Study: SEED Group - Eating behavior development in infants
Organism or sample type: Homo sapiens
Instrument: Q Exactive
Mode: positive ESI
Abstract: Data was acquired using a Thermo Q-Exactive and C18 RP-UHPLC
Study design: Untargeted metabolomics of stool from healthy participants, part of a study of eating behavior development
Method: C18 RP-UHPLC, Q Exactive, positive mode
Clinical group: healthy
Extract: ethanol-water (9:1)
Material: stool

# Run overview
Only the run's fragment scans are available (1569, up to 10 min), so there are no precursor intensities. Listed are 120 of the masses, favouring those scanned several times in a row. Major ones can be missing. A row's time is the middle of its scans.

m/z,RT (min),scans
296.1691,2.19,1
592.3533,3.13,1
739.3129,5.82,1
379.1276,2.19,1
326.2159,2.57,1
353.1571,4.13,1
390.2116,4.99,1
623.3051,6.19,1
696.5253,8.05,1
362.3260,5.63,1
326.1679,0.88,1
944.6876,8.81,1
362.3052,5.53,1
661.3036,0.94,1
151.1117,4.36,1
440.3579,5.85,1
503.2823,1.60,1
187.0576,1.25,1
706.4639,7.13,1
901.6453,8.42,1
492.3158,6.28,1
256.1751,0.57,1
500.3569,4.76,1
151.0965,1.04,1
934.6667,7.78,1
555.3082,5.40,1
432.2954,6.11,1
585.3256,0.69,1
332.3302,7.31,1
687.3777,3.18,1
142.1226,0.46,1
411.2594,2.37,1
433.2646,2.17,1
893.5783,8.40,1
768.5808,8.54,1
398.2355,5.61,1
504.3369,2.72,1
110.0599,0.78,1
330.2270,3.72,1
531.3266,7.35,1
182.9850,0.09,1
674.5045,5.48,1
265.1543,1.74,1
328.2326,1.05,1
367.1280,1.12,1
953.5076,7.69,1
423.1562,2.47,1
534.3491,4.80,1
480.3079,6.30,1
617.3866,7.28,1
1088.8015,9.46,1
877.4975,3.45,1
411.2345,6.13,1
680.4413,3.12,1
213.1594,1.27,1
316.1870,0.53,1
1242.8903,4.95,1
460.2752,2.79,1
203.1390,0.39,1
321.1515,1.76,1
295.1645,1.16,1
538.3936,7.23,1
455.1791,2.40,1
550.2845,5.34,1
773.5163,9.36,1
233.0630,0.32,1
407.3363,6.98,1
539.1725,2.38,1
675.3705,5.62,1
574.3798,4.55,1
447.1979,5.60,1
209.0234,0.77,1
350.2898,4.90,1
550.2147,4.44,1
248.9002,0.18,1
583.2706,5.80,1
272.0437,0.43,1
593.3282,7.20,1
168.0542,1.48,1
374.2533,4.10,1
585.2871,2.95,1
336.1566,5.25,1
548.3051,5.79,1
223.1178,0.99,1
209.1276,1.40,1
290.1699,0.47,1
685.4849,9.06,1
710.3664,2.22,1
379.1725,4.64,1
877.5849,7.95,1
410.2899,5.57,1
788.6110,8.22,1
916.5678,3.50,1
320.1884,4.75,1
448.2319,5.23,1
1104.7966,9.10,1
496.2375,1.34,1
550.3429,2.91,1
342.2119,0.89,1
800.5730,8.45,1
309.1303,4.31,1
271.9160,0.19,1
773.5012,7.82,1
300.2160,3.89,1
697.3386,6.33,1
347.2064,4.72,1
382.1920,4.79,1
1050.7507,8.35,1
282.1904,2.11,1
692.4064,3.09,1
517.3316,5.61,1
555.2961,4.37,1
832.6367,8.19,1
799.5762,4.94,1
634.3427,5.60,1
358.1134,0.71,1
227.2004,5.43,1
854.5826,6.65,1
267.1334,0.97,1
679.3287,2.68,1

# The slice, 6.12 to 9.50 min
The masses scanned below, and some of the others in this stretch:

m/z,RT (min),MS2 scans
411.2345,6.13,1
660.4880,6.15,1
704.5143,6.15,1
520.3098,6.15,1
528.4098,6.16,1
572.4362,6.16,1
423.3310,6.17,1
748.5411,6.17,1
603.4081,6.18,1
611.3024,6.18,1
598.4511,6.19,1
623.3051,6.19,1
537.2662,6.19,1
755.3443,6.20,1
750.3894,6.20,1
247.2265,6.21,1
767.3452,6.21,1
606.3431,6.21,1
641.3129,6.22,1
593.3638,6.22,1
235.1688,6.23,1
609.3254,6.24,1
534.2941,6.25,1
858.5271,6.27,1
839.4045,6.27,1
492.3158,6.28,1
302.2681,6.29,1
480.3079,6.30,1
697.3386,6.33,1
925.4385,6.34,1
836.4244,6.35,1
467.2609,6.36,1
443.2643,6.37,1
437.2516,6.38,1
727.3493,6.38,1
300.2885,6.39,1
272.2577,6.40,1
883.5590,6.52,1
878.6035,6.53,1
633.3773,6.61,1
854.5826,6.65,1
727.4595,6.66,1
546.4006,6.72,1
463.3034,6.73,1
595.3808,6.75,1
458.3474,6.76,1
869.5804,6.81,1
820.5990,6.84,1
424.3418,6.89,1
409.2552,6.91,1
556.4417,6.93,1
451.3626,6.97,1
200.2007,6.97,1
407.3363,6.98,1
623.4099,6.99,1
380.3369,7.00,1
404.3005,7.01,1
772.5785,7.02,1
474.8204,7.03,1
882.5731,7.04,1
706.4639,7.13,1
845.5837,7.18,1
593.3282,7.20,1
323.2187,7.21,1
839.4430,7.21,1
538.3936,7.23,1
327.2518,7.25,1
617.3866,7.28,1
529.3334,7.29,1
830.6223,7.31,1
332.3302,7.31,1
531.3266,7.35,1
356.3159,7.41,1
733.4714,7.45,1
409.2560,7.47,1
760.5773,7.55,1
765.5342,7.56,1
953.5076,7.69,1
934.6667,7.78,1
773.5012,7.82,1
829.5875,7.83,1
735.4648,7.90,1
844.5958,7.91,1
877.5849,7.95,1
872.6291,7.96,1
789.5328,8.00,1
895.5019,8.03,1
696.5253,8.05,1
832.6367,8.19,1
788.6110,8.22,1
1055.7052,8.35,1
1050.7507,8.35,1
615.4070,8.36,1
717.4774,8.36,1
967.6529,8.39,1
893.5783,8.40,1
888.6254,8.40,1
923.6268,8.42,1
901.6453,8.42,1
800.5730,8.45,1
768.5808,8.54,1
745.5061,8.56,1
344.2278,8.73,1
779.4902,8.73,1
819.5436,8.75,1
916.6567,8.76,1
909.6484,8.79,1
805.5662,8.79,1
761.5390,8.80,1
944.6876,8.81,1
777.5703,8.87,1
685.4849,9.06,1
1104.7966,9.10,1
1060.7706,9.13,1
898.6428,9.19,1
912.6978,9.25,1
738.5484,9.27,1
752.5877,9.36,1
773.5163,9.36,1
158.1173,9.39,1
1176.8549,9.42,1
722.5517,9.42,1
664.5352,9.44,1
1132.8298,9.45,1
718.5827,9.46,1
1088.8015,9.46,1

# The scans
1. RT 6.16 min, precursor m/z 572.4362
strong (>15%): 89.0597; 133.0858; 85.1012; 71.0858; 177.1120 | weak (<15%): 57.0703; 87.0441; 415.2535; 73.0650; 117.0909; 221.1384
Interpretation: Tentatively CCCCCCCCCCOCCOCCOCCOCCOCCOCCOCCOCCOCCO or a related isomer (C28H58O10, [M+NH4]+). Estimated probability 0.54. Likely class: Organooxygen compounds.
Fragment ions:
m/z 57.0703 C4H9+
m/z 71.0858 C5H11+
m/z 85.1012 C6H13+
m/z 87.0441 C4H7O2+
m/z 89.0597 C4H9O2+
m/z 177.1120 C8H17O4+
m/z 415.2535 C18H39O10+ loss of C10H23N

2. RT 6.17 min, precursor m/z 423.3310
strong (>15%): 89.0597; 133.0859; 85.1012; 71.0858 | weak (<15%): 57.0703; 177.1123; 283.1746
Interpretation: Tentatively CCCCCCCCCCOCCOCCOCCOCCOCCOCCO or a related isomer (C22H46O7, [M+H]+). Estimated probability 0.60. Likely class: Organooxygen compounds.
Fragment ions:
m/z 57.0703 C4H9+
m/z 71.0858 C5H11+
m/z 85.1012 C6H13+
m/z 89.0597 C4H9O2+
m/z 177.1123 C8H17O4+
m/z 283.1746 C12H27O7+ loss of C10H20

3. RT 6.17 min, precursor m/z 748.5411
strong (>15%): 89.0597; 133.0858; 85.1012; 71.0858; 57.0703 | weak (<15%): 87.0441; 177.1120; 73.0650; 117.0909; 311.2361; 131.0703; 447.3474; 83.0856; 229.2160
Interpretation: Tentatively CCCCCCCCCCOCCOCCOCCOCCOCCOCCOCCOCCOCCOCCOCCOCCOCCO or a related isomer (C36H74O14, [M+NH4]+). Estimated probability 0.59. Likely class: Organooxygen compounds.
Fragment ions:
m/z 57.0703 C4H9+
m/z 71.0858 C5H11+
m/z 73.0650 C4H9O+
m/z 85.1012 C6H13+
m/z 87.0441 C4H7O2+
m/z 89.0597 C4H9O2+
m/z 117.0909 C6H13O2+
m/z 177.1120 C8H17O4+
m/z 311.2361 C22H31O+

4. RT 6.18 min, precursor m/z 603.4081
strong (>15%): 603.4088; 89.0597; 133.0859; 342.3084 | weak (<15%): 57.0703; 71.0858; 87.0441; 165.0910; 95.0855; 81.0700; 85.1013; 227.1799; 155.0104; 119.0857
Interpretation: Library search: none. No formula scored well. By mass alone: 119.0857 C9H11+, 95.0855 C7H11+, 89.0597 C4H9O2+, 87.0441 C4H7O2+, 85.1013 C6H13+, 81.0700 C6H9+, 71.0858 C5H11+, 57.0703 C4H9+.

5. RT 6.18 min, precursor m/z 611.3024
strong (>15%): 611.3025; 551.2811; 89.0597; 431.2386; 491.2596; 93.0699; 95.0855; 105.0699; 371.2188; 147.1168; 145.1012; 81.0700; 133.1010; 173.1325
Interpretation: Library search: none. Candidate ion formulas, none certain: C29H48NaO12+ 0.21. Precursor loses C2H4O2 to 551.2811, C6H12O6 to 431.2386. By mass alone: 173.1325 C13H17+, 147.1168 C11H15+, 145.1012 C11H13+, 105.0699 C8H9+, 95.0855 C7H11+, 93.0699 C7H9+, 89.0597 C4H9O2+, 81.0700 C6H9+.

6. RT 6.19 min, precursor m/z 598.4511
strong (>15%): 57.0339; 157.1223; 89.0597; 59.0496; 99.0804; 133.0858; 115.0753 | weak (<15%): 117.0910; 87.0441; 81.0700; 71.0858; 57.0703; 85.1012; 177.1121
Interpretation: C30H64NO10+; most likely C30H60O10 as [M+NH4]+. No structure assigned. Estimated probability 0.81.
Chance of each structure for C30H60O10 [M+NH4]+:
C=CCOCC(C)OCC(C)OCC(C)OCC(C)OCC(C)OCC(C)OCC(C)OCC(C)OCC(C)O (in silico) (0.07)
C=CCOC(C)COC(C)COC(C)COC(C)COC(C)COC(C)COC(C)COC(C)COC(C)CO (in silico) (0.04)
other (0.89)
Fragment ions:
m/z 57.0339 C3H5O+
m/z 57.0703 C4H9+
m/z 59.0496 C3H7O+
m/z 71.0858 C5H11+
m/z 81.0700 C6H9+
m/z 85.1012 C6H13+
m/z 87.0441 C4H7O2+
m/z 89.0597 C4H9O2+
m/z 99.0804 C6H11O+
m/z 115.0753 C6H11O2+
m/z 117.0910 C6H13O2+
m/z 157.1223 C9H17O2+
m/z 177.1121 C8H17O4+

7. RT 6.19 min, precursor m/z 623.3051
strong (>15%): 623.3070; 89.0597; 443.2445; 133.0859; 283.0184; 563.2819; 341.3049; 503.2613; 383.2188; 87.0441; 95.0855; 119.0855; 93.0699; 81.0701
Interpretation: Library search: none. No formula scored well. By mass alone: 119.0855 C9H11+, 95.0855 C7H11+, 93.0699 C7H9+, 89.0597 C4H9O2+, 87.0441 C4H7O2+, 81.0701 C6H9+.

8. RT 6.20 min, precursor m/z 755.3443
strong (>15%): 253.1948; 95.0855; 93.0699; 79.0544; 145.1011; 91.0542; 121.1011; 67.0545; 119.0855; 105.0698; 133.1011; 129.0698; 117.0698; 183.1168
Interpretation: Best ion formula, uncertain: C35H56NaO16+. The call may need more than this one scan. Estimated probability 0.58.
Fragment ions:
m/z 67.0545 C5H7+
m/z 79.0544 C6H7+
m/z 91.0542 C7H7+
m/z 93.0699 C7H9+
m/z 95.0855 C7H11+
m/z 105.0698 C8H9+
m/z 117.0698 C9H9+
m/z 119.0855 C9H11+
m/z 121.1011 C9H13+
m/z 129.0698 C10H9+
m/z 145.1011 C11H13+
m/z 183.1168 C14H15+
m/z 253.1948 C19H25+

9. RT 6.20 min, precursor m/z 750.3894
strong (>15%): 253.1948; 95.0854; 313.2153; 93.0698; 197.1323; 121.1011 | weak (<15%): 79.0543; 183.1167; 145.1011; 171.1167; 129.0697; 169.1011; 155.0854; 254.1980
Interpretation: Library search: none. Candidate ion formulas, none certain: C35H60NO16+ 0.73. The first would be C35H56O16 as [M+NH4]+. If C35H60NO16+: assigned product ions: 313.2153 C21H29O2+, 253.1948 C19H25+, 197.1323 C15H17+, 183.1167 C14H15+, 171.1167 C13H15+, 169.1011 C13H13+, 155.0854 C12H11+, 145.1011 C11H13+, 129.0697 C10H9+, 121.1011 C9H13+, 95.0854 C7H11+, 93.0698 C7H9+, 79.0543 C6H7+.

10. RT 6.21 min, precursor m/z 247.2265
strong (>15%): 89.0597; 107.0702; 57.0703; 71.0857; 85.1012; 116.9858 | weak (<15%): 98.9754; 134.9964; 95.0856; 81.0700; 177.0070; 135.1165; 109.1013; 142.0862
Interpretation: Tentatively 2-(2-decoxyethoxy)ethanol, CCCCCCCCCCOCCOCCO or a related isomer (C14H30O3, [M+H]+). Estimated probability 0.66. Likely class: Organooxygen compounds.
Fragment ions:
m/z 57.0703 C4H9+ loss of C10H22O3
m/z 71.0857 C5H11+ loss of C9H20O3
m/z 81.0700 C6H9+
m/z 85.1012 C6H13+ loss of C8H18O3
m/z 95.0856 C7H11+
m/z 107.0702 C4H11O3+ loss of C10H20
m/z 109.1013 C8H13+
m/z 135.1165 C10H15+

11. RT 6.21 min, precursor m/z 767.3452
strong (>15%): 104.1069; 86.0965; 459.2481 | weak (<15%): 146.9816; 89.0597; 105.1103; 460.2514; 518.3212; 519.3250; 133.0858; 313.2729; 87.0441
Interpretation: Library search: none. No formula scored well. By mass alone: 104.1069 C5H14NO+, 89.0597 C4H9O2+, 86.0965 C5H12N+.

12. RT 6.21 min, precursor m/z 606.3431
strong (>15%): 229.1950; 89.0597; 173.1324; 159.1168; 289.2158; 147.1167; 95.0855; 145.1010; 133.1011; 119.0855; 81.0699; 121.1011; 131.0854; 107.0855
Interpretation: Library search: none. No formula scored well. By mass alone: 173.1324 C13H17+, 159.1168 C12H15+, 147.1167 C11H15+, 145.1010 C11H13+, 131.0854 C10H11+, 121.1011 C9H13+, 119.0855 C9H11+, 107.0855 C8H11+, 95.0855 C7H11+, 89.0597 C4H9O2+, 81.0699 C6H9+.

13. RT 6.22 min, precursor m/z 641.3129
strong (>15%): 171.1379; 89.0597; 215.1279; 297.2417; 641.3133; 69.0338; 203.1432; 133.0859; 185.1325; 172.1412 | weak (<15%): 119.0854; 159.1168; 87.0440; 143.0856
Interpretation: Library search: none. Candidate ion formulas, none certain: C27H49N2O15+ 0.14. By mass alone: 171.1379 C10H19O2+, 159.1168 C12H15+, 143.0856 C11H11+, 119.0854 C9H11+, 89.0597 C4H9O2+, 87.0440 C4H7O2+, 69.0338 C4H5O+.

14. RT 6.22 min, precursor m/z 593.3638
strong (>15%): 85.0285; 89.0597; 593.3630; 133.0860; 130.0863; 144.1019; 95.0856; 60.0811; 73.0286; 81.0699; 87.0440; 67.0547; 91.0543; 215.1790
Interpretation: Appears at about the same time as scan 1, and together they fit one molecule, C28H58O10, as [M+NH4]+ there and [M+K]+ here. Going by this scan only: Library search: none. Candidate ion formulas, none certain: C28H53N2O11+ 0.21. By mass alone: 144.1019 C7H14NO2+, 130.0863 C6H12NO2+, 95.0856 C7H11+, 91.0543 C7H7+, 89.0597 C4H9O2+, 87.0440 C4H7O2+, 85.0285 C4H5O2+, 81.0699 C6H9+, 73.0286 C3H5O2+, 67.0547 C5H7+, 60.0811 C3H10N+.

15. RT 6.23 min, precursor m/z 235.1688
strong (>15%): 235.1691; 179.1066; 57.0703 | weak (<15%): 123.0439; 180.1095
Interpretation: Likely 3,5-Ditert-butyl-4-hydroxybenzaldehyde, CC(C)(C)c1cc(C=O)cc(C(C)(C)C)c1O (C15H22O2, [M+H]+). Estimated probability 0.88.
Chance of each structure for C15H22O2 [M+H]+:
3,5-Ditert-butyl-4-hydroxybenzaldehyde, CC(C)(C)c1cc(C=O)cc(C(C)(C)C)c1O (0.88)
3,5-Di-tert-butylsalicylaldehyde, CC(C)(C)c1cc(C=O)c(O)c(C(C)(C)C)c1 (0.06)
other (0.06)
Fragment ions:
m/z 57.0703 C4H9+ from *C(C)(C)C
m/z 123.0439 C7H7O2+ loss of C8H16
m/z 179.1066 C11H15O2+ from *c1cc(C=O)cc(C(C)(C)C)c1O
m/z 235.1691 precursor

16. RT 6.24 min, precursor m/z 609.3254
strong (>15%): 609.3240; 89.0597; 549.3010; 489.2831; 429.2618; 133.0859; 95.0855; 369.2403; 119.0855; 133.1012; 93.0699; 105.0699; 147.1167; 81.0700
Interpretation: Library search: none. No formula scored well. Precursor loses C6H12O6 to 429.2618. By mass alone: 147.1167 C11H15+, 119.0855 C9H11+, 105.0699 C8H9+, 95.0855 C7H11+, 93.0699 C7H9+, 89.0597 C4H9O2+, 81.0700 C6H9+.

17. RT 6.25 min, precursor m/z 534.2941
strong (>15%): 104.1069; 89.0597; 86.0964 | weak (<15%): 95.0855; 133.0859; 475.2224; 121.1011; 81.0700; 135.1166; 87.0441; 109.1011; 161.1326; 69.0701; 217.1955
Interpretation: A weak lead: LPC 16:0, C24H50NO7P, [M+K]+. Estimated probability 0.51.
Fragment ions:
m/z 69.0701 C5H9+
m/z 81.0700 C6H9+
m/z 86.0964 C5H12N+
m/z 87.0441 C4H7O2+
m/z 95.0855 C7H11+
m/z 104.1069 C5H14NO+
m/z 109.1011 C8H13+
m/z 121.1011 C9H13+
m/z 135.1166 C10H15+
m/z 161.1326 C12H17+
m/z 217.1955 C16H25+
m/z 475.2224 C21H41KO7P+ loss of C3H9N

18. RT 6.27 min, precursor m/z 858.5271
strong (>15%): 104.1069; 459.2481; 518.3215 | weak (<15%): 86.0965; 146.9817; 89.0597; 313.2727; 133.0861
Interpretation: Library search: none. No formula scored well. By mass alone: 104.1069 C5H14NO+, 89.0597 C4H9O2+, 86.0965 C5H12N+.

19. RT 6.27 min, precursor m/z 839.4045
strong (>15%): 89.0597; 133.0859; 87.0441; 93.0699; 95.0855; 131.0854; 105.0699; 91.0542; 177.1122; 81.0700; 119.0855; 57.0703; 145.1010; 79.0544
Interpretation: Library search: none. No formula scored well. By mass alone: 145.1010 C11H13+, 131.0854 C10H11+, 119.0855 C9H11+, 105.0699 C8H9+, 95.0855 C7H11+, 93.0699 C7H9+, 91.0542 C7H7+, 89.0597 C4H9O2+, 87.0441 C4H7O2+, 81.0700 C6H9+, 79.0544 C6H7+, 57.0703 C4H9+.

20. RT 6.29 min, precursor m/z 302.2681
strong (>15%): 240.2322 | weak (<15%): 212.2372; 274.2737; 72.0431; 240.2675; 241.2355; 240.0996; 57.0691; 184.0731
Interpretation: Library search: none. Candidate ion formulas, none certain: C17H36NO3+ 0.14. Precursor loses CO to 274.2737.

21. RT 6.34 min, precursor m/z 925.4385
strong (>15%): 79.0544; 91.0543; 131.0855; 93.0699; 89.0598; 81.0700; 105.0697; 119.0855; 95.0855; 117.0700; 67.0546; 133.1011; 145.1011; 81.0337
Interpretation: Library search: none. No formula scored well. By mass alone: 145.1011 C11H13+, 131.0855 C10H11+, 119.0855 C9H11+, 117.0700 C9H9+, 105.0697 C8H9+, 95.0855 C7H11+, 93.0699 C7H9+, 91.0543 C7H7+, 89.0598 C4H9O2+, 81.0700 C6H9+, 81.0337 C5H5O+, 79.0544 C6H7+, 67.0546 C5H7+.

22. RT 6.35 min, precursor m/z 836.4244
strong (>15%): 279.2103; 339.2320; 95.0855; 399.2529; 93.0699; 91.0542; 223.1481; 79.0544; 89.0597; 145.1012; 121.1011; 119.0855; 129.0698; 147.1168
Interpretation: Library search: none. No formula scored well. By mass alone: 147.1168 C11H15+, 145.1012 C11H13+, 129.0698 C10H9+, 121.1011 C9H13+, 119.0855 C9H11+, 95.0855 C7H11+, 93.0699 C7H9+, 91.0542 C7H7+, 89.0597 C4H9O2+, 79.0544 C6H7+.

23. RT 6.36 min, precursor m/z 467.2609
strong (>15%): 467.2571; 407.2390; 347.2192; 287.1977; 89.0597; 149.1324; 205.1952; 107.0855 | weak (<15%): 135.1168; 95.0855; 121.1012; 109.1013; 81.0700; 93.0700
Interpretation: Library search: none. Candidate ion formulas, none certain: C23H40NaO8+ 0.20. Precursor loses C2H4O2 to 407.2390, C6H12O6 to 287.1977. By mass alone: 149.1324 C11H17+, 135.1168 C10H15+, 121.1012 C9H13+, 109.1013 C8H13+, 107.0855 C8H11+, 95.0855 C7H11+, 93.0700 C7H9+, 89.0597 C4H9O2+, 81.0700 C6H9+.

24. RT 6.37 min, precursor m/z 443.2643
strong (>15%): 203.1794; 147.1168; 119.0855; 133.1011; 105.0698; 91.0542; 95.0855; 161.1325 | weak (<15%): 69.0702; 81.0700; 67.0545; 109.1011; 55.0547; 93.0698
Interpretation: C23H39O8+; most likely C23H38O8 as [M+H]+. No structure assigned. Estimated probability 0.78.
Chance of each structure for C23H38O8 [M+H]+:
Cochliobolin E, CC(=O)OCC1C2C(COC3OC(CO)C(O)C(O)C3O)=C(C)C1(C)CCC2C(C)C (0.20)
other (0.80)
Fragment ions:
m/z 55.0547 C4H7+
m/z 67.0545 C5H7+
m/z 69.0702 C5H9+
m/z 81.0700 C6H9+
m/z 91.0542 C7H7+
m/z 93.0698 C7H9+
m/z 95.0855 C7H11+
m/z 105.0698 C8H9+
m/z 109.1011 C8H13+
m/z 119.0855 C9H11+
m/z 147.1168 C11H15+
m/z 161.1325 C12H17+
m/z 203.1794 C15H23+

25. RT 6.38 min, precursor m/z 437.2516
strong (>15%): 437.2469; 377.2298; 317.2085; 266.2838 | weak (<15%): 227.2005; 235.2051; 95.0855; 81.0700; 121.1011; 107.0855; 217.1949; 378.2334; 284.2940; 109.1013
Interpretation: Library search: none. No formula scored well. Precursor loses C2H4O2 to 377.2298. By mass alone: 121.1011 C9H13+, 109.1013 C8H13+, 107.0855 C8H11+, 95.0855 C7H11+, 81.0700 C6H9+.

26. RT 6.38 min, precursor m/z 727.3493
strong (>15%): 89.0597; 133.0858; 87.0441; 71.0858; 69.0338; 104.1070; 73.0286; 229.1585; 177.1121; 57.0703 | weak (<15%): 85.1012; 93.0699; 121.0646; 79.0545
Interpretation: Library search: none. Candidate ion formulas, none certain: C31H55N2O17+ 0.40. By mass alone: 121.0646 C8H9O+, 104.1070 C5H14NO+, 93.0699 C7H9+, 89.0597 C4H9O2+, 87.0441 C4H7O2+, 85.1012 C6H13+, 79.0545 C6H7+, 73.0286 C3H5O2+, 71.0858 C5H11+, 69.0338 C4H5O+, 57.0703 C4H9+.

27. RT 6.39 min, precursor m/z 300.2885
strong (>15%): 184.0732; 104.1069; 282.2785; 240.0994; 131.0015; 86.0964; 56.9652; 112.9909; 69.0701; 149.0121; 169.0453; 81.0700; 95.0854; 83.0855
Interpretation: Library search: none. No formula scored well. Precursor loses H2O to 282.2785. By mass alone: 104.1069 C5H14NO+, 95.0854 C7H11+, 86.0964 C5H12N+, 83.0855 C6H11+, 81.0700 C6H9+, 69.0701 C5H9+.

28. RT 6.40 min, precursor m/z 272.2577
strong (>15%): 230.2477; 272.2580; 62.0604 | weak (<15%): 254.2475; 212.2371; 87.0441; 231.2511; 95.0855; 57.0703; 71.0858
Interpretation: Tentatively N-dodecyl-N-(2-hydroxyethyl)acetamide, CCCCCCCCCCCCN(CCO)C(C)=O or a related isomer (C16H33NO2, [M+H]+). Estimated probability 0.67. Likely class: Carboxylic acids and derivatives.
Fragment ions:
m/z 57.0703 C4H9+
m/z 62.0604 C2H8NO+
m/z 87.0441 C4H7O2+ loss of C12H27N
m/z 95.0855 C7H11+
m/z 212.2371 C14H30N+ loss of C2H4O2
m/z 230.2477 C14H32NO+ loss of C2H2O
m/z 254.2475 C16H32NO+ loss of H2O
m/z 272.2580 precursor

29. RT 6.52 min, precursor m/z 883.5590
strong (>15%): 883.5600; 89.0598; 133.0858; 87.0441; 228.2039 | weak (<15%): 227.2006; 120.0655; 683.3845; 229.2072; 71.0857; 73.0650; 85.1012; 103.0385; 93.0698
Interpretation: Tentatively CCCCCCCCCCCC(=O)OCCOCCOCCOCCOCCOCCOCCOCCOCCOCCOCCOCCOCCOCCOCCO or a related isomer (C42H84O17, [M+Na]+). Estimated probability 0.68.
Fragment ions:
m/z 71.0857 C5H11+
m/z 73.0650 C4H9O+
m/z 85.1012 C6H13+
m/z 87.0441 C4H7O2+
m/z 89.0598 C4H9O2+
m/z 93.0698 C7H9+
m/z 103.0385 C4H7O3+
m/z 227.2006 C14H27O2+
m/z 683.3845 C30H60NaO15+
m/z 883.5600 precursor

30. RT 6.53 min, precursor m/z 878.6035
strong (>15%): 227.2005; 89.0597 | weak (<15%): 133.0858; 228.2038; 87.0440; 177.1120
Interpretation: Comes out with scan 29, and together they fit one molecule, C42H84O17, as [M+Na]+ there and [M+NH4]+ here. Likely CCCCCCCCCCCC(=O)OCCOCCOCCOCCOCCOCCOCCOCCOCCOCCOCCOCCOCCOCCOCCO or a close isomer (C42H84O17, [M+NH4]+). Estimated probability 0.75. Likely class: Fatty Acyls.
Fragment ions:
m/z 87.0440 C4H7O2+
m/z 89.0597 C4H9O2+
m/z 227.2005 C14H27O2+

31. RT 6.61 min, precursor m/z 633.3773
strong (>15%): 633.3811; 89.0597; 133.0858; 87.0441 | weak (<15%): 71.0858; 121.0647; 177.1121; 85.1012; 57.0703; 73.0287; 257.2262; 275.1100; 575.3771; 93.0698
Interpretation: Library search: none. No formula scored well. By mass alone: 121.0647 C8H9O+, 93.0698 C7H9+, 89.0597 C4H9O2+, 87.0441 C4H7O2+, 85.1012 C6H13+, 73.0287 C3H5O2+, 71.0858 C5H11+, 57.0703 C4H9+.

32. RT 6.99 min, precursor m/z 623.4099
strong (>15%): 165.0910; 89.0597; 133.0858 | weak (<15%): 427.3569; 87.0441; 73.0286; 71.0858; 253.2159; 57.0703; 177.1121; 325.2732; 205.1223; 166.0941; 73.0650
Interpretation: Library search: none. Candidate ion formulas, none certain: C30H59N2O11+ 0.12. By mass alone: 89.0597 C4H9O2+, 87.0441 C4H7O2+, 73.0286 C3H5O2+, 71.0858 C5H11+, 57.0703 C4H9+.

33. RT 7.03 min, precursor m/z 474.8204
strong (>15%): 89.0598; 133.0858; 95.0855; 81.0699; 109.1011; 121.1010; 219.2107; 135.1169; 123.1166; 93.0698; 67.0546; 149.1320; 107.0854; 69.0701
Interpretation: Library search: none. No formula scored well. By mass alone: 149.1320 C11H17+, 135.1169 C10H15+, 123.1166 C9H15+, 121.1010 C9H13+, 109.1011 C8H13+, 107.0854 C8H11+, 95.0855 C7H11+, 93.0698 C7H9+, 89.0598 C4H9O2+, 81.0699 C6H9+, 69.0701 C5H9+, 67.0546 C5H7+.

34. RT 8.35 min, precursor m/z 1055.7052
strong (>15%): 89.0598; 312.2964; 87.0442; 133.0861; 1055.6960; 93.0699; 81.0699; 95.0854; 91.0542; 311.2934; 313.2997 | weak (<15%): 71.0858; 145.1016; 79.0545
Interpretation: C52H104NaO19+; most likely C52H104O19 as [M+Na]+. No structure assigned. Another ion of the same compound would help confirm this. Estimated probability 0.86.
Fragment ions:
m/z 71.0858 C5H11+
m/z 79.0545 C6H7+
m/z 81.0699 C6H9+
m/z 87.0442 C4H7O2+
m/z 89.0598 C4H9O2+
m/z 91.0542 C7H7+
m/z 93.0699 C7H9+
m/z 95.0854 C7H11+
m/z 145.1016 C11H13+
m/z 311.2934 C20H39O2+
m/z 1055.6960 precursor

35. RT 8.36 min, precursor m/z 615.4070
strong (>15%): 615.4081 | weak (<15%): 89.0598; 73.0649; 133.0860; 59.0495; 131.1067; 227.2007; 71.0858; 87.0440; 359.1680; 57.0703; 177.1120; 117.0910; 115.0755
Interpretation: Best ion formula, uncertain: C31H60NaO10+. Estimated probability 0.51.
Chance of each structure for C31H60O10 [M+Na]+:
C=CCOCCOCCOCCOCCOCCOCCOCCOCCOC(=O)CCCCCCCCCCC (0.11)
other (0.89)
Fragment ions:
m/z 57.0703 C4H9+
m/z 59.0495 C3H7O+
m/z 71.0858 C5H11+
m/z 73.0649 C4H9O+
m/z 87.0440 C4H7O2+
m/z 89.0598 C4H9O2+
m/z 115.0755 C6H11O2+
m/z 117.0910 C6H13O2+
m/z 131.1067 C7H15O2+
m/z 177.1120 C8H17O4+
m/z 227.2007 C14H27O2+
m/z 359.1680 C15H28NaO8+
m/z 615.4081 precursor

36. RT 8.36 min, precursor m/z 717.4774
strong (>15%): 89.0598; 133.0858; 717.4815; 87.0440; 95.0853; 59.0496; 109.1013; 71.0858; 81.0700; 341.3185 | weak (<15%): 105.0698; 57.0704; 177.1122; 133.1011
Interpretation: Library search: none. Candidate ion formulas, none certain: C38H69O12+ 0.75. The first would be C38H68O12 as [M+H]+. If C38H69O12+: fragment formulas: 177.1122 C8H17O4+, 109.1013 C8H13+, 105.0698 C8H9+, 95.0853 C7H11+, 89.0598 C4H9O2+, 87.0440 C4H7O2+, 81.0700 C6H9+, 71.0858 C5H11+, 59.0496 C3H7O+, 57.0704 C4H9+.

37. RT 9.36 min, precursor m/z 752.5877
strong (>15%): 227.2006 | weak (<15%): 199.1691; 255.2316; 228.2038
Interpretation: Tentatively CCCCCCCCCCCC(=O)OCCOCCOCCOCCOCCOCCOCCOCCOC(=O)CCCCCCCCCCC or a related isomer (C40H78O11, [M+NH4]+). Estimated probability 0.52. Likely class: Glycerolipids.
Fragment ions:
m/z 199.1691 C12H23O2+
m/z 227.2006 C14H27O2+
m/z 255.2316 C16H31O2+

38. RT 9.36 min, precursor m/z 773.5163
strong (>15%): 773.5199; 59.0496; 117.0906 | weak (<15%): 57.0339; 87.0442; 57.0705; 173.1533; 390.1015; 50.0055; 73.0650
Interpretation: Comes out with scan 37, and the two masses fit one molecule, C40H78O11, as [M+NH4]+ there and [M+K]+ here. So this ion is probably C40H78KO11+.
Fragment ions:
m/z 57.0339 C3H5O+
m/z 57.0705 C4H9+
m/z 59.0496 C3H7O+
m/z 73.0650 C4H9O+
m/z 87.0442 C4H7O2+
m/z 117.0906 C6H13O2+
m/z 173.1533 C10H21O2+
m/z 773.5199 precursor

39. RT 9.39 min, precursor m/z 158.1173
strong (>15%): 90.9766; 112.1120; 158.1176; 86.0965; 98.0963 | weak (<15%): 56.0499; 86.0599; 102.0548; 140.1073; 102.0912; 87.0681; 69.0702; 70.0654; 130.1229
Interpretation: C8H16NO2+; most likely C8H15NO2 as [M+H]+. No structure assigned. Estimated probability 0.87.
Fragment ions:
m/z 56.0499 C3H6N+ loss of C5H10O2
m/z 69.0702 C5H9+ loss of C3H7NO2
m/z 70.0654 C4H8N+ loss of C4H8O2
m/z 86.0599 C4H8NO+ loss of C4H8O
m/z 86.0965 C5H12N+ loss of C3H4O2
m/z 98.0963 C6H12N+ loss of C2H4O2
m/z 102.0548 C4H8NO2+ loss of C4H8
m/z 102.0912 C5H12NO+ loss of C3H4O
m/z 112.1120 C7H14N+ loss of CH2O2
m/z 130.1229 C7H16NO+ loss of CO
m/z 140.1073 C8H14NO+ loss of H2O
m/z 158.1176 precursor

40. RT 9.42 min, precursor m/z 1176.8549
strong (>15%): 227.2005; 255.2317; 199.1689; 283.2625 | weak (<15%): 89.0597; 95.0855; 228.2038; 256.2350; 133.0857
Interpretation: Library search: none. No formula scored well. By mass alone: 95.0855 C7H11+, 89.0597 C4H9O2+.

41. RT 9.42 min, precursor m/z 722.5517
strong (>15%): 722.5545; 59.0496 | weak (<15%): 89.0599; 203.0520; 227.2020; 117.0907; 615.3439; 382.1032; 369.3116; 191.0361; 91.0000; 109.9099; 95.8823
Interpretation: Likely the lipid HexCer 34:1;O2 (C40H77NO8, [M+Na]+). Another ion of the same compound would help confirm this. Estimated probability 0.75.
Fragment ions:
m/z 59.0496 C3H7O+
m/z 117.0907 C6H13O2+
m/z 203.0520 C6H12NaO6+
m/z 369.3116 C24H42NaO+
m/z 722.5545 precursor

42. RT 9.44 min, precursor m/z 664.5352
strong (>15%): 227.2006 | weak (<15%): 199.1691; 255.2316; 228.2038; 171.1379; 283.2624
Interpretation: Tentatively CCCCCCCCCCCCCCCC(=O)OCCOCCOCCOCCOCCOCCOC(=O)CCCCCCC or a related isomer (C36H70O9, [M+NH4]+). Estimated probability 0.52.
Chance of each structure for C36H70O9 [M+NH4]+:
CCCCCCCCCCCCCCCC(=O)OCCOCCOCCOCCOCCOCCOC(=O)CCCCCCC (0.29)
CCCCCCCCCCCC(=O)OCCOCCOCCOCCOCCOCCOC(=O)CCCCCCCCCCC (0.28)
CCCCCCCCCCCCCC(=O)OCCOCCOCCOCCOCCOCCOC(=O)CCCCCCCCC (in silico) (0.04)
other (0.39)
Fragment ions:
m/z 199.1691 C12H23O2+
m/z 227.2006 C14H27O2+
m/z 255.2316 C16H31O2+

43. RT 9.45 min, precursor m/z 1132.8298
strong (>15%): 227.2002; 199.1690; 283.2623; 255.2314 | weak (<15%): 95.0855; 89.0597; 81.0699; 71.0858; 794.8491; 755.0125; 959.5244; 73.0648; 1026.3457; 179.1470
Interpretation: Best ion formula, uncertain: C58H118NO19+. Estimated probability 0.54.
Chance of each structure for C58H114O19 [M+NH4]+:
CCCCCCCCCCCCCC(=O)OCCOCCOCCOCCOCCOCCOCCOCCOCCOCCOCCOCCOCCOCCOCCOCCOC(=O)CCCCCCCCCCC (in silico) (0.16)
other (0.84)
Fragment ions:
m/z 71.0858 C5H11+
m/z 73.0648 C4H9O+
m/z 81.0699 C6H9+
m/z 89.0597 C4H9O2+
m/z 95.0855 C7H11+
m/z 199.1690 C12H23O2+
m/z 227.2002 C14H27O2+
m/z 255.2314 C16H31O2+
m/z 283.2623 C18H35O2+

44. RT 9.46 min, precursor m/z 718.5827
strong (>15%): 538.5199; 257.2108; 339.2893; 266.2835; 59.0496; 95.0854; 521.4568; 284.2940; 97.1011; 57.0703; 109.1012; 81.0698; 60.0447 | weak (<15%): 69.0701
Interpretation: Likely the lipid HexCer 34:0;O3 (C40H79NO9, [M+H]+). Estimated probability 0.82.
Fragment ions:
m/z 57.0703 C4H9+
m/z 59.0496 C3H7O+
m/z 60.0447 C2H6NO+
m/z 69.0701 C5H9+
m/z 81.0698 C6H9+
m/z 95.0854 C7H11+
m/z 97.1011 C7H13+
m/z 109.1012 C8H13+
m/z 257.2108 C15H29O3+
m/z 266.2835 C18H36N+
m/z 284.2940 C18H38NO+
m/z 339.2893 C21H39O3+
m/z 538.5199 C34H68NO3+ loss of C6H12O6

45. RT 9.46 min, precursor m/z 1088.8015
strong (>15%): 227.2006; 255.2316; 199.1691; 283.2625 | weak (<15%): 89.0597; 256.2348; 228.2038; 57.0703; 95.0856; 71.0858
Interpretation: Best ion formula, uncertain: C56H114NO18+. Estimated probability 0.58.
Chance of each structure for C56H110O18 [M+NH4]+:
CCCCCCCCCCCCCC(=O)OCCOCCOCCOCCOCCOCCOCCOCCOCCOCCOCCOCCOCCOCCOCCOC(=O)CCCCCCCCCCC (in silico) (0.18)
other (0.82)
Fragment ions:
m/z 57.0703 C4H9+
m/z 89.0597 C4H9O2+
m/z 95.0856 C7H11+
m/z 199.1691 C12H23O2+
m/z 227.2006 C14H27O2+
m/z 255.2316 C16H31O2+
m/z 283.2625 C18H35O2+

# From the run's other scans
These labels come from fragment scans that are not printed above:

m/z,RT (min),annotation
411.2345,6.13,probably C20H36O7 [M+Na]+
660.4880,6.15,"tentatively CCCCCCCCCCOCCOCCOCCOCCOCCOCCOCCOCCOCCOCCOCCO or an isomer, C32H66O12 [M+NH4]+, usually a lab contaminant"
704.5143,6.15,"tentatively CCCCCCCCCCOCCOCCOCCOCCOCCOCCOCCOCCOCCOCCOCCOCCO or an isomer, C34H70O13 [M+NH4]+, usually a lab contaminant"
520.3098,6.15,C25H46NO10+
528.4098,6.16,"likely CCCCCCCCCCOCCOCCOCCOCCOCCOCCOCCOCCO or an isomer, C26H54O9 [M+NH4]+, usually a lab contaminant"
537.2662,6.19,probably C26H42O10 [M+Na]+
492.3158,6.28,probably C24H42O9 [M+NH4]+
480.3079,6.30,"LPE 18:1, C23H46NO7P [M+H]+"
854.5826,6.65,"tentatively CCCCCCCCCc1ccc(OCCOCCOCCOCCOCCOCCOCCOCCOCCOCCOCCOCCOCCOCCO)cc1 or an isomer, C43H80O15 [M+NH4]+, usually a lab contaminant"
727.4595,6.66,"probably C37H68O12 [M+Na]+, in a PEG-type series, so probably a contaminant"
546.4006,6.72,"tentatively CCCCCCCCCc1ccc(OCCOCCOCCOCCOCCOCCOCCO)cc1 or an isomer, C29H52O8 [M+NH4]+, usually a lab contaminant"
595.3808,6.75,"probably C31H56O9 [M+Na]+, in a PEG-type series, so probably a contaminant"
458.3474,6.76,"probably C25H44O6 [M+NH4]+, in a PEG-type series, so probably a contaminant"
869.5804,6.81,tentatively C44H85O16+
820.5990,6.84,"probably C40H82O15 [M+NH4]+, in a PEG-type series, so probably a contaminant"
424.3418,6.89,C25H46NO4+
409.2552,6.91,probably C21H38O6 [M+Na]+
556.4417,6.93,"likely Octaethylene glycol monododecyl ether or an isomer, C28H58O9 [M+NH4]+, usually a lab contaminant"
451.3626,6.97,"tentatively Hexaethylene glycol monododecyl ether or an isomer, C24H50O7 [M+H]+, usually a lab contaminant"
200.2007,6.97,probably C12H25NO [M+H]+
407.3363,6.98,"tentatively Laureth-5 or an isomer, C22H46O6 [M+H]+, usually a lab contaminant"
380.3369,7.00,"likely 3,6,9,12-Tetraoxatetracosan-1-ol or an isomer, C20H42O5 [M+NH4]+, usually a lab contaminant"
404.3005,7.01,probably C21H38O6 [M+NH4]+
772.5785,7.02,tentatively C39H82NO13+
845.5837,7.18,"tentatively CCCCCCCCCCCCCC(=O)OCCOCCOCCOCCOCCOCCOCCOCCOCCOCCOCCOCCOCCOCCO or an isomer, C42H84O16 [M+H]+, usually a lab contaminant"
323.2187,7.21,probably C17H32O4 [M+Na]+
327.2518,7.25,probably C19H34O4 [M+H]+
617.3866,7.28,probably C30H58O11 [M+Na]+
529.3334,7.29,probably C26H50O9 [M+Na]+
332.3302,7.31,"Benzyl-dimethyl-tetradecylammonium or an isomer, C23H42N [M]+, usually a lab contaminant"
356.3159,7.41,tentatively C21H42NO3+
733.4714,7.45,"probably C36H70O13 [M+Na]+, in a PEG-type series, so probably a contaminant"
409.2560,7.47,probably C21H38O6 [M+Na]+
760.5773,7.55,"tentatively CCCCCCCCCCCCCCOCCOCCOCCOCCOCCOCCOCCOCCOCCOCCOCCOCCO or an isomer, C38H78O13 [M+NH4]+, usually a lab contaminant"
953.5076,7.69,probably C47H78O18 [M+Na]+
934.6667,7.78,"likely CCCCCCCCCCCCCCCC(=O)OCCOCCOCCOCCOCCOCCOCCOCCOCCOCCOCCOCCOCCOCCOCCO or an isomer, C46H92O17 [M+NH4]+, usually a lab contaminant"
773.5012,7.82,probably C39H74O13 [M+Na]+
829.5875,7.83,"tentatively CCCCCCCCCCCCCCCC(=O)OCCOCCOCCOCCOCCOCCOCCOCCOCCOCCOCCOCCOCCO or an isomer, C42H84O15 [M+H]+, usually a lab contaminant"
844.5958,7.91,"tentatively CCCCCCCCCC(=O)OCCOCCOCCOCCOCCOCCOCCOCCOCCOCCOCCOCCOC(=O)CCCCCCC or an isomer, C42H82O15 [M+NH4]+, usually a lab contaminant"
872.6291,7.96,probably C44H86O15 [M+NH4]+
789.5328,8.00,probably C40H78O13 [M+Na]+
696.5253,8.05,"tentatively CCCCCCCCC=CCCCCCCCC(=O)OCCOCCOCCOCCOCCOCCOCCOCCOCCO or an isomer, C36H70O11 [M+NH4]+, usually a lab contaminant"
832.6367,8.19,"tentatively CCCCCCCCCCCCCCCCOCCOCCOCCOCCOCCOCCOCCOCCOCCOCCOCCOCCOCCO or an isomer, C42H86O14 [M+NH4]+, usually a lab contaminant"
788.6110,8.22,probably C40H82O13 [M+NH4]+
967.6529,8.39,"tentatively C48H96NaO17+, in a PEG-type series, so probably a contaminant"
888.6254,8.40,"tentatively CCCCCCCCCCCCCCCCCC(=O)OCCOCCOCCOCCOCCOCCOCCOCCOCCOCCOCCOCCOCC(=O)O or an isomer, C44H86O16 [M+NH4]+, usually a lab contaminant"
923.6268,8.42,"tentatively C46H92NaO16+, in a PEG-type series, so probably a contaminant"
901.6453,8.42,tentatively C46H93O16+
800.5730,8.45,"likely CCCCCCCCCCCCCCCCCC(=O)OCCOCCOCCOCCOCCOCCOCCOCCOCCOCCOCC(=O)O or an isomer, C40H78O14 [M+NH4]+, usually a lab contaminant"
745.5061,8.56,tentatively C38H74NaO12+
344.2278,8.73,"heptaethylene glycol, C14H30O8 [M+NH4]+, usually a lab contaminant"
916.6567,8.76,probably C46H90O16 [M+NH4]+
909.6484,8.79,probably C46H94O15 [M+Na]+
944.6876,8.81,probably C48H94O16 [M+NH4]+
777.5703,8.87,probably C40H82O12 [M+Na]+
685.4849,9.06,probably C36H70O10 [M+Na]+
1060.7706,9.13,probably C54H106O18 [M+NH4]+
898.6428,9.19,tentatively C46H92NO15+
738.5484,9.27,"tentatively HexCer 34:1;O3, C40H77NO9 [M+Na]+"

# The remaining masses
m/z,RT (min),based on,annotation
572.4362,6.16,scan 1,"tentatively CCCCCCCCCCOCCOCCOCCOCCOCCOCCOCCOCCOCCO or an isomer, C28H58O10 [M+NH4]+, usually a lab contaminant"
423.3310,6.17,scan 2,"tentatively CCCCCCCCCCOCCOCCOCCOCCOCCOCCO or an isomer, C22H46O7 [M+H]+, usually a lab contaminant"
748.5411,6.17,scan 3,"tentatively CCCCCCCCCCOCCOCCOCCOCCOCCOCCOCCOCCOCCOCCOCCOCCOCCO or an isomer, C36H74O14 [M+NH4]+, usually a lab contaminant"
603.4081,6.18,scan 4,unknown
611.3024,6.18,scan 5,unknown
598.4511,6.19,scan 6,probably C30H60O10 [M+NH4]+
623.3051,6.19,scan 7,unknown
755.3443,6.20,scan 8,tentatively C35H56NaO16+
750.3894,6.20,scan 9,unknown
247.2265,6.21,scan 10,"tentatively 2-(2-decoxyethoxy)ethanol or an isomer, C14H30O3 [M+H]+, usually a lab contaminant"
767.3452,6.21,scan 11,unknown
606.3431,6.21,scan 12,unknown
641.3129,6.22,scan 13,unknown
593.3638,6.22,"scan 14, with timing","probably [M+K]+ of the molecule that gives 572.4362 (tentatively CCCCCCCCCCOCCOCCOCCOCCOCCOCCOCCOCCOCCO or an isomer), usually a lab contaminant"
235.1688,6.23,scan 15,"likely 3,5-Ditert-butyl-4-hydroxybenzaldehyde, C15H22O2 [M+H]+, usually a lab contaminant"
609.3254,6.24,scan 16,unknown
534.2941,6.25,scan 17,"tentatively LPC 16:0, C24H50NO7P [M+K]+"
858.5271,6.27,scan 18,unknown
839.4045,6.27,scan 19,unknown
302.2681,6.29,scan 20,unknown
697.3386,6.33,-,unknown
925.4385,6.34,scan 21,unknown
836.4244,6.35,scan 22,unknown
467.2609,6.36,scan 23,unknown
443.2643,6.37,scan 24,probably C23H38O8 [M+H]+
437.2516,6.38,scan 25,unknown
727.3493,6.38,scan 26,unknown
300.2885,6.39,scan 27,unknown
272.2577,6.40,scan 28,"tentatively N-dodecyl-N-(2-hydroxyethyl)acetamide or an isomer, C16H33NO2 [M+H]+, usually a lab contaminant"
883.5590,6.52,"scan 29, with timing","probably [M+Na]+ of the molecule that gives 878.6035 (C42H84O17), usually a lab contaminant"
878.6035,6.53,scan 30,"likely CCCCCCCCCCCC(=O)OCCOCCOCCOCCOCCOCCOCCOCCOCCOCCOCCOCCOCCOCCOCCO or an isomer, C42H84O17 [M+NH4]+, usually a lab contaminant"
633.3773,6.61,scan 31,unknown
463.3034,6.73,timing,"probably [M+Na]+ of the molecule that gives 458.3474 (C25H44O6), in a PEG-type series, so probably a contaminant"
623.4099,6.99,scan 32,unknown
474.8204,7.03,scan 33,unknown
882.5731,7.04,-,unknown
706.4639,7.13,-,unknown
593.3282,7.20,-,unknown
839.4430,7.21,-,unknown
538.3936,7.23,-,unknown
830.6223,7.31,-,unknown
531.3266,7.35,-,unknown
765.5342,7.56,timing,"probably [M+Na]+ of the molecule that gives 760.5773 (C38H78O13), usually a lab contaminant"
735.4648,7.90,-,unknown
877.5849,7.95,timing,probably [M+Na]+ of the molecule that gives 872.6291 (C44H86O15)
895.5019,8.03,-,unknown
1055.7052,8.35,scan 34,"probably C52H104O19 [M+Na]+, in a PEG-type series, so probably a contaminant"
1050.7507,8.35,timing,"probably [M+NH4]+ of the molecule that gives 1055.7052 (C52H104O19), in a PEG-type series, so probably a contaminant"
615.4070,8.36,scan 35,tentatively C31H60NaO10+
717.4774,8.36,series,"likely an ethoxylated polymer, one of a series with steps of C2H4O"
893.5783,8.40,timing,"probably [M+Na]+ of the molecule that gives 888.6254 (C44H86O16), usually a lab contaminant"
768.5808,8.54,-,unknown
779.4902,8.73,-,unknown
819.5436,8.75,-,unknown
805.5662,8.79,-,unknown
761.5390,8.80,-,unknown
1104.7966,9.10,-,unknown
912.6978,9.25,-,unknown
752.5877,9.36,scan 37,"tentatively CCCCCCCCCCCC(=O)OCCOCCOCCOCCOCCOCCOCCOCCOC(=O)CCCCCCCCCCC or an isomer, C40H78O11 [M+NH4]+, usually a lab contaminant"
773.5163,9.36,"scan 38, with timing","probably [M+K]+ of the molecule that gives 752.5877 (C40H78O11), usually a lab contaminant"
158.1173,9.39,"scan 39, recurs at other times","probably C8H15NO2 [M+H]+ (perhaps background, or a peak's tail)"
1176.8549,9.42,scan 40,unknown
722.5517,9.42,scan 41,"likely HexCer 34:1;O2, C40H77NO8 [M+Na]+"
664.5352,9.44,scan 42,"tentatively CCCCCCCCCCCCCCCC(=O)OCCOCCOCCOCCOCCOCCOC(=O)CCCCCCC or an isomer, C36H70O9 [M+NH4]+, usually a lab contaminant"
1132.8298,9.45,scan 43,tentatively C58H118NO19+
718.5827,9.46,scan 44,"likely HexCer 34:0;O3, C40H79NO9 [M+H]+"
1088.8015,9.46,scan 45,tentatively C56H114NO18+

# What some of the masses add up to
- At 6.16 min, 2 masses probably come from one molecule, tentatively CCCCCCCCCCOCCOCCOCCOCCOCCOCCOCCOCCOCCO or an isomer (C28H58O10), usually a lab contaminant: 572.4362 [M+NH4]+ and 593.3638 [M+K]+.
- At 6.53 min, 2 masses probably come from one molecule, likely CCCCCCCCCCCC(=O)OCCOCCOCCOCCOCCOCCOCCOCCOCCOCCOCCOCCOCCOCCOCCO or an isomer (C42H84O17), usually a lab contaminant: 878.6035 [M+NH4]+ and 883.5590 [M+Na]+.
- At 6.76 min, 2 masses probably come from one molecule, C25H44O6, in a PEG-type series, so probably a contaminant: 458.3474 [M+NH4]+ and 463.3034 [M+Na]+.
- At 7.55 min, 2 masses probably come from one molecule, tentatively CCCCCCCCCCCCCCOCCOCCOCCOCCOCCOCCOCCOCCOCCOCCOCCOCCO or an isomer (C38H78O13), usually a lab contaminant: 760.5773 [M+NH4]+ and 765.5342 [M+Na]+.
- At 7.96 min, 2 masses probably come from one molecule, C44H86O15: 872.6291 [M+NH4]+ and 877.5849 [M+Na]+.
- At 8.35 min, 2 masses probably come from one molecule, C52H104O19, in a PEG-type series, so probably a contaminant: 1055.7052 [M+Na]+ and 1050.7507 [M+NH4]+.
- At 8.40 min, 2 masses probably come from one molecule, tentatively CCCCCCCCCCCCCCCCCC(=O)OCCOCCOCCOCCOCCOCCOCCOCCOCCOCCOCCOCCOCC(=O)O or an isomer (C44H86O16), usually a lab contaminant: 888.6254 [M+NH4]+ and 893.5783 [M+Na]+.
- At 9.36 min, 2 masses probably come from one molecule, tentatively CCCCCCCCCCCC(=O)OCCOCCOCCOCCOCCOCCOCCOCCOC(=O)CCCCCCCCCCC or an isomer (C40H78O11), usually a lab contaminant: 752.5877 [M+NH4]+ and 773.5163 [M+K]+.